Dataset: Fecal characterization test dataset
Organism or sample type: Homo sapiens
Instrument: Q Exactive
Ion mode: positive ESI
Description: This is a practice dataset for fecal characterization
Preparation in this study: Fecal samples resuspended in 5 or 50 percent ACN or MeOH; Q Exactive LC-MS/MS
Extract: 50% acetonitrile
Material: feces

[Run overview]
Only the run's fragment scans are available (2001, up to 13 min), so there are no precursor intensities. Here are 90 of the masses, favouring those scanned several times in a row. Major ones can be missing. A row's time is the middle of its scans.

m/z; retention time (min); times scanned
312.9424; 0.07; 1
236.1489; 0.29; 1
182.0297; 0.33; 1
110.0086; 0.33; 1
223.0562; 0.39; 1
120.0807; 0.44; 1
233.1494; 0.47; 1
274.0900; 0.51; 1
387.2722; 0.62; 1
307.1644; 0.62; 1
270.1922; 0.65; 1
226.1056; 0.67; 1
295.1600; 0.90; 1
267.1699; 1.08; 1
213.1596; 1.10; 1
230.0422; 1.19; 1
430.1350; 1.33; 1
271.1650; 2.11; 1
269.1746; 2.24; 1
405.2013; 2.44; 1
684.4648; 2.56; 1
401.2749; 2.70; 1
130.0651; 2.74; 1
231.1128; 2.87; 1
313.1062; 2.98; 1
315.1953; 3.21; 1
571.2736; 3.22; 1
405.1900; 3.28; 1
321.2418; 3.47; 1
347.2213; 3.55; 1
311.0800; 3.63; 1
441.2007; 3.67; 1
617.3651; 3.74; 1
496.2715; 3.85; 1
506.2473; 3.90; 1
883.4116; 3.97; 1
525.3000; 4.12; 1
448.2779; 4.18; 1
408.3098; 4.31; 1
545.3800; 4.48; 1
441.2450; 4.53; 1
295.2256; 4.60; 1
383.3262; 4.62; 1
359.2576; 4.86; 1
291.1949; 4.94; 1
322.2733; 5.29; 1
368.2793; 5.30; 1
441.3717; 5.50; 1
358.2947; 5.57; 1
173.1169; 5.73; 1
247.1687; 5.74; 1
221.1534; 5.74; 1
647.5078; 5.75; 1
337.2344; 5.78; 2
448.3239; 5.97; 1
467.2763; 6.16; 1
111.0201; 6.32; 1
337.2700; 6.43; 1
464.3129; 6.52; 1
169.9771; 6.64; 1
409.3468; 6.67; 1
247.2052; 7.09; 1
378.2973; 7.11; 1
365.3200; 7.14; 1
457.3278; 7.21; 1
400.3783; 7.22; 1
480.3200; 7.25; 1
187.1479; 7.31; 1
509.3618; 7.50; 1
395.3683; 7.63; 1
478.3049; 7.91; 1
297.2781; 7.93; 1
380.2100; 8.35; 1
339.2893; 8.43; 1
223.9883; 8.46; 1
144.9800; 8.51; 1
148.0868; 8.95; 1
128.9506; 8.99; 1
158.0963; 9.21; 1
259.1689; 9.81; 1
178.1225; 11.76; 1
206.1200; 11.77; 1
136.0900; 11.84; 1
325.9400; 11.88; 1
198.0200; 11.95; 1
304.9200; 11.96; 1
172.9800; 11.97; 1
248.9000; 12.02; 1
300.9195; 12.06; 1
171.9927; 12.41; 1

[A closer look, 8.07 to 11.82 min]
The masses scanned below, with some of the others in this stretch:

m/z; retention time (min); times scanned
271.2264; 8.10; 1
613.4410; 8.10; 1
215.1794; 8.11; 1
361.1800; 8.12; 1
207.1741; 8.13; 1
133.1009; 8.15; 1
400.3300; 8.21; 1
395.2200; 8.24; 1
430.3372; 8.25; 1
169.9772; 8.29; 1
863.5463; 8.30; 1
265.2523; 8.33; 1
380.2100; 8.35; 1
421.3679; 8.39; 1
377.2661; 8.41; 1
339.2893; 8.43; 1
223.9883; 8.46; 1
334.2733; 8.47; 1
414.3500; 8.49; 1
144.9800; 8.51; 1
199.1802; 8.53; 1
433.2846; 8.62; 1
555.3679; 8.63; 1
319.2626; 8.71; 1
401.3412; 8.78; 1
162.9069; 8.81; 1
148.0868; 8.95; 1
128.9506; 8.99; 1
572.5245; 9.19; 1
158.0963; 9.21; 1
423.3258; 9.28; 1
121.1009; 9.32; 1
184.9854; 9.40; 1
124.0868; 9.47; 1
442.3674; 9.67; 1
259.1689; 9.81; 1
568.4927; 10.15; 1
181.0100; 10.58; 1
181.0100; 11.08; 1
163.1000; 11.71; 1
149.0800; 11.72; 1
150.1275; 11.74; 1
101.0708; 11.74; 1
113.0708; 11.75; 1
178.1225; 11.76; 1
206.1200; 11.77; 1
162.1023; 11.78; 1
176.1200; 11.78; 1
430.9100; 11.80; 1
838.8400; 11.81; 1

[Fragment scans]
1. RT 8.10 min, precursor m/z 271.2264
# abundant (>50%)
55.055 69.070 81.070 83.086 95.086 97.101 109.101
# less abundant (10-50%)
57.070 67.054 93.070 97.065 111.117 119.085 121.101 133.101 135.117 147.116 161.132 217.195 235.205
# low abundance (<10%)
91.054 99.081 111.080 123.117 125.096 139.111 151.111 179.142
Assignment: Composition C16H31O3+; not identified further. Estimated probability 1.00. Class: Fatty Acyls.
Fragment ions: 235.205 = C16H27O+ (2 H2O lost); 217.195 = C16H25+ (3 H2O lost); 147.116 = C11H15+; 139.111 = C9H15O+ (C7H16O2 lost); 135.117 = C10H15+; 133.101 = C10H13+; 125.096 = C8H13O+ (C8H18O2 lost); 123.117 = C9H15+ (C7H16O3 lost); 121.101 = C9H13+; 119.085 = C9H11+; 111.117 = C8H15+ (C8H16O3 lost); 111.080 = C7H11O+ (C9H20O2 lost); 109.101 = C8H13+ (C8H18O3 lost); 99.081 = C6H11O+ (C10H20O2 lost); 97.101 = C7H13+ (C9H18O3 lost); 97.065 = C6H9O+ (C10H22O2 lost); 95.086 = C7H11+ (C9H20O3 lost); 93.070 = C7H9+; 91.054 = C7H7+; 83.086 = C6H11+ (C10H20O3 lost); 81.070 = C6H9+ (C10H22O3 lost); 69.070 = C5H9+; 67.054 = C5H7+; 57.070 = C4H9+; 55.055 = C4H7+

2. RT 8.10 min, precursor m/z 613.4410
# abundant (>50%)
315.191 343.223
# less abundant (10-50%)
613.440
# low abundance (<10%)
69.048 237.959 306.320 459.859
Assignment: Tentative formulas, best first: C33H61N2O8+ 0.16. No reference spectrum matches.

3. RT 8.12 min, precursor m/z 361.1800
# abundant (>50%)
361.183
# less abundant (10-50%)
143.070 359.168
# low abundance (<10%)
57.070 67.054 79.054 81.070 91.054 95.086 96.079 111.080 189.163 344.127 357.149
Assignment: By mass alone: 143.070 C7H11O3+, 111.080 C7H11O+, 95.086 C7H11+, 91.054 C7H7+, 81.070 C6H9+, 79.054 C6H7+, 67.054 C5H7+, 57.070 C4H9+. Often a marker: 91.054 (benzyl or tropylium); isomers are possible. Formula: undetermined. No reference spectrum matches.

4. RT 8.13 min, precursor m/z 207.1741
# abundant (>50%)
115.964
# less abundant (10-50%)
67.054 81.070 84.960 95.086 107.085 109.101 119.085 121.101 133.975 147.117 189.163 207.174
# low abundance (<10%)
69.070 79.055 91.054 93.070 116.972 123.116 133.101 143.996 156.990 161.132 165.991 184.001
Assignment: Ion C14H23O+, likely [M+H]+ of C14H22O; structure open.

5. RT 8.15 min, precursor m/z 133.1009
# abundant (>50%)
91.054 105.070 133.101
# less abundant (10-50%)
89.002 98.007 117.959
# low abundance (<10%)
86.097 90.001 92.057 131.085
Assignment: Ion C10H13+, likely [M+H-H2O]+ of C10H14O; structure open. A better scan would help confirm this. Estimated probability 0.89.
Fragment ions: 133.101 = C10H13+ (precursor); 105.070 = C8H9+ (C2H4 lost); 91.054 = C7H7+ (C3H6 lost)
Chance of each structure for C10H14O [M+H-H2O]+: 4-tert-Butylphenol, CC(C)(C)c1ccc(O)cc1 0.12; p-Cymen-8-ol, Cc1ccc(C(C)(C)O)cc1 0.04; Cuminyl alcohol, CC(C)c1ccc(CO)cc1 0.03; something else 0.81

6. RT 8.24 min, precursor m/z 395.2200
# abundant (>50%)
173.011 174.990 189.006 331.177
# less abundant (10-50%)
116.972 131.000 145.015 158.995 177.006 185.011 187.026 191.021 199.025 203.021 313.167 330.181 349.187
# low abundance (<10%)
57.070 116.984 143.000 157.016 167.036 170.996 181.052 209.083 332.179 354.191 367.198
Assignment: By mass alone: 57.070 C4H9+. Formula: undetermined. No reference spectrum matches.

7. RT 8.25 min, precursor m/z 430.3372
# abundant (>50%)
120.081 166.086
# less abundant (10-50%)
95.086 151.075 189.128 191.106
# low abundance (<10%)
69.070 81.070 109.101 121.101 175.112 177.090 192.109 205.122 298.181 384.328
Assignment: By mass alone: 120.081 C8H10N+, 95.086 C7H11+, 81.070 C6H9+, 69.070 C5H9+. Often a marker: 120.081 (phenylalanine immonium); isomers are possible. Formula: undetermined. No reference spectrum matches.

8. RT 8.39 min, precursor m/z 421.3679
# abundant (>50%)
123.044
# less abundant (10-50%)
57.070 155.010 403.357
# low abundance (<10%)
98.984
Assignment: Ion C27H49O3+, likely [M+H]+ of C27H48O3; structure open. Estimated probability 0.73.
Fragment ions: 403.357 = C27H47O2+ (H2O lost); 123.044 = C7H7O2+; 57.070 = C4H9+
Chance of each structure for C27H48O3 [M+H]+: (2,4-didecoxyphenyl)methanol, CCCCCCCCCCOc1ccc(CO)c(OCCCCCCCCCC)c1 0.10; 5-(2-hydroxyhenicosyl)benzene-1,3-diol, CCCCCCCCCCCCCCCCCCCC(O)Cc1cc(O)cc(O)c1 (in silico) 0.04; something else 0.86

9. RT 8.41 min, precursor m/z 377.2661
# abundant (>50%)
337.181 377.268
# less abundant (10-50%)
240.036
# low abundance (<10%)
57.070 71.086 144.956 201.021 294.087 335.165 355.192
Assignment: By mass alone: 71.086 C5H11+, 57.070 C4H9+. Formula: undetermined. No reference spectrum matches.

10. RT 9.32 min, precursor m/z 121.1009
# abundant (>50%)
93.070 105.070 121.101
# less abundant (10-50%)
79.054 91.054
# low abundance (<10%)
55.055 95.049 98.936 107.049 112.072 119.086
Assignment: Composition C9H13+; not identified further. Estimated probability 1.00.
Fragment ions: 121.101 = C9H13+ (precursor); 105.070 = C8H9+ (CH4 lost); 93.070 = C7H9+ (C2H4 lost); 91.054 = C7H7+ (C2H6 lost); 79.054 = C6H7+ (C3H6 lost); 55.055 = C4H7+ (C5H6 lost)

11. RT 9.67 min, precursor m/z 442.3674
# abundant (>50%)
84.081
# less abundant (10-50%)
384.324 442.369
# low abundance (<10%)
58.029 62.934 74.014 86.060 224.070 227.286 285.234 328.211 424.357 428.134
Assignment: Composition C29H48NO2+; not identified further. Estimated probability 0.99.
Fragment ions: 442.369 = C29H48NO2+ (precursor); 424.357 = C29H46NO+ (H2O lost); 86.060 = C4H8NO+; 84.081 = C5H10N+; 58.029 = C2H4NO+

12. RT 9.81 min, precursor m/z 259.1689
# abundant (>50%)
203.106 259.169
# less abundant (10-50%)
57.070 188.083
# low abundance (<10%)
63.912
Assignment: Composition C17H23O2+; not identified further. Estimated probability 0.99.
Fragment ions: 259.169 = C17H23O2+ (precursor); 203.106 = C13H15O2+ (C4H8 lost); 188.083 = C12H12O2+•; 57.070 = C4H9+

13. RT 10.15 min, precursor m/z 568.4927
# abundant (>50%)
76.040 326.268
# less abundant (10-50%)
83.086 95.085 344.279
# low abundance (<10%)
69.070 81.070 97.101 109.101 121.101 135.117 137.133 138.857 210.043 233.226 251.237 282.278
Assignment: Composition C34H66NO5+; not identified further. Estimated probability 1.00. Class: Carboxylic acids and derivatives.
Fragment ions: 344.279 = C19H38NO4+; 326.268 = C19H36NO3+; 282.278 = C18H36NO+; 251.237 = C17H31O+; 233.226 = C17H29+; 135.117 = C10H15+; 121.101 = C9H13+; 109.101 = C8H13+; 97.101 = C7H13+; 95.085 = C7H11+; 83.086 = C6H11+; 81.070 = C6H9+; 76.040 = C2H6NO2+; 69.070 = C5H9+

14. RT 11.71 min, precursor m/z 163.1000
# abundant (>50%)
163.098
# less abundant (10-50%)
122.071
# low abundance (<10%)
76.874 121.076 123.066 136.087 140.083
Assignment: Composition C8H11N4+; not identified further. Estimated probability 0.92.
Fragment ions: 163.098 = C8H11N4+ (precursor); 136.087 = C7H10N3+ (HCN lost); 123.066 = C5H7N4+ (C3H4 lost); 122.071 = C6H8N3+ (C2H3N lost); 121.076 = C7H9N2+ (CH2N2 lost)

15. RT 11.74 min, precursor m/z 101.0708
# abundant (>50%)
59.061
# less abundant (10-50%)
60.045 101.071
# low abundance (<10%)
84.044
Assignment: Ion C4H9N2O+, likely [M+H]+ of C4H8N2O; structure open. Estimated probability 0.82. Class: Carboxylic acids and derivatives.
Fragment ions: 101.071 = C4H9N2O+ (precursor); 84.044 = C4H6NO+ (NH3 lost); 60.045 = C2H6NO+ (C2H3N lost); 59.061 = C2H7N2+ (C2H2O lost)
Chance of each structure for C4H8N2O [M+H]+: N-(1-aminoethylidene)acetamide, CC(=O)N=C(C)N 0.20; N-(methyliminomethyl)acetamide, CN=CNC(C)=O 0.05; something else 0.75

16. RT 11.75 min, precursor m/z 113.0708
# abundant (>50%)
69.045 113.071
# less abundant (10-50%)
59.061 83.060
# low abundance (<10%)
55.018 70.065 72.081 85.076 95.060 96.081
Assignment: Composition C5H9N2O+; not identified further. Estimated probability 1.00.
Fragment ions: 113.071 = C5H9N2O+ (precursor); 95.060 = C5H7N2+ (H2O lost); 83.060 = C4H7N2+ (CH2O lost); 70.065 = C4H8N+ (HNCO lost); 69.045 = C3H5N2+ (C2H4O lost); 59.061 = C2H7N2+ (C3H2O lost)

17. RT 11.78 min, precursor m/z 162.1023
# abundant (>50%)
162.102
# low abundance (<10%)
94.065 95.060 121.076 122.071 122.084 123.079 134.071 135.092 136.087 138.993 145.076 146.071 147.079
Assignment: Composition C9H12N3+; not identified further. Estimated probability 1.00.
Fragment ions: 162.102 = C9H12N3+ (precursor); 147.079 = C8H9N3+•; 146.071 = C8H8N3+ (CH4 lost); 145.076 = C9H9N2+ (NH3 lost); 136.087 = C7H10N3+ (C2H2 lost); 135.092 = C8H11N2+ (HCN lost); 134.071 = C7H8N3+ (C2H4 lost); 123.079 = C6H9N3+•; 122.084 = C7H10N2+•; 122.071 = C6H8N3+ (C3H4 lost); 121.076 = C7H9N2+ (C2H3N lost); 95.060 = C5H7N2+ (C4H5N lost); 94.065 = C6H8N+ (C3H4N2 lost)

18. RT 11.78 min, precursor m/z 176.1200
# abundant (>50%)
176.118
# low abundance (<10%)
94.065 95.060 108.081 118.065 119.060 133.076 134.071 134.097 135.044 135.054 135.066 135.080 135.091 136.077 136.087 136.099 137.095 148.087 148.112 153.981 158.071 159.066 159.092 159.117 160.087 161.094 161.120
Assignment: Composition C10H14N3+; not identified further. Estimated probability 0.92.
Fragment ions: 176.118 = C10H14N3+ (precursor); 161.094 = C9H11N3+•; 160.087 = C9H10N3+ (CH4 lost); 159.092 = C10H11N2+ (NH3 lost); 148.087 = C8H10N3+ (C2H4 lost); 137.095 = C7H11N3+•; 136.099 = C8H12N2+•; 136.087 = C7H10N3+ (C3H4 lost); 135.091 = C8H11N2+ (C2H3N lost); 134.097 = C9H12N+ (CH2N2 lost); 134.071 = C7H8N3+ (C3H6 lost); 133.076 = C8H9N2+ (C2H5N lost); 119.060 = C7H7N2+ (C3H7N lost); 118.065 = C8H8N+ (C2H6N2 lost); 108.081 = C7H10N+ (C3H4N2 lost); 95.060 = C5H7N2+ (C5H7N lost); 94.065 = C6H8N+ (C4H6N2 lost)

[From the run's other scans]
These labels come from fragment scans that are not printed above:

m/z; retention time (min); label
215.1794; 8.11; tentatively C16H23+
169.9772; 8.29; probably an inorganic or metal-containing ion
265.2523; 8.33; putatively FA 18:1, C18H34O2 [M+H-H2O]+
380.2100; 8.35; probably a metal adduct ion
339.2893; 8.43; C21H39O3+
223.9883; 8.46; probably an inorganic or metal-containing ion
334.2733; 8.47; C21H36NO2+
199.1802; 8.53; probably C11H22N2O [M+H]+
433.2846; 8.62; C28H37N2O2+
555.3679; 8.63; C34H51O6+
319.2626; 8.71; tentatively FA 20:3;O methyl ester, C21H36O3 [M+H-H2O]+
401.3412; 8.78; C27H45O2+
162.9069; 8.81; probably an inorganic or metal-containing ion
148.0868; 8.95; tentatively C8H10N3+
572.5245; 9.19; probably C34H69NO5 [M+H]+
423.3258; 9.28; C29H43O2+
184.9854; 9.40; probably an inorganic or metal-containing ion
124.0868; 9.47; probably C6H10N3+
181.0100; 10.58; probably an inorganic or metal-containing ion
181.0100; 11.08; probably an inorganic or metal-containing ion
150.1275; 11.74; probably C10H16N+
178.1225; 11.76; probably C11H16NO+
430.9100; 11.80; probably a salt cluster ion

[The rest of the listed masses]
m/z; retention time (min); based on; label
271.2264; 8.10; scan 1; C16H31O3+
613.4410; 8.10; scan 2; unassigned
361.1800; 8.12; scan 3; unassigned
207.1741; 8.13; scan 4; probably C14H22O [M+H]+
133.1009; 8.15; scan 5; probably C10H14O [M+H-H2O]+
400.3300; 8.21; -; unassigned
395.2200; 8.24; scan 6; unassigned
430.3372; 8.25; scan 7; unassigned
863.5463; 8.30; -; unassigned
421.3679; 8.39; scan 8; probably C27H48O3 [M+H]+
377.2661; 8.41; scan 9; unassigned
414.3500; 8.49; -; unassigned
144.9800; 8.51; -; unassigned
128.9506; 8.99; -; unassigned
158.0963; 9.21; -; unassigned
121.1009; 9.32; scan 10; C9H13+
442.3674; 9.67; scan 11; C29H48NO2+
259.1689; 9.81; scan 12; C17H23O2+
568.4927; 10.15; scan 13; C34H66NO5+
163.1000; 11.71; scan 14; C8H11N4+
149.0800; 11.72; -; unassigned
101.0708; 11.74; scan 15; probably C4H8N2O [M+H]+
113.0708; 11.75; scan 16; C5H9N2O+
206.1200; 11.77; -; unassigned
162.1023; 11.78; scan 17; C9H12N3+
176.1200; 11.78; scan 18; C10H14N3+
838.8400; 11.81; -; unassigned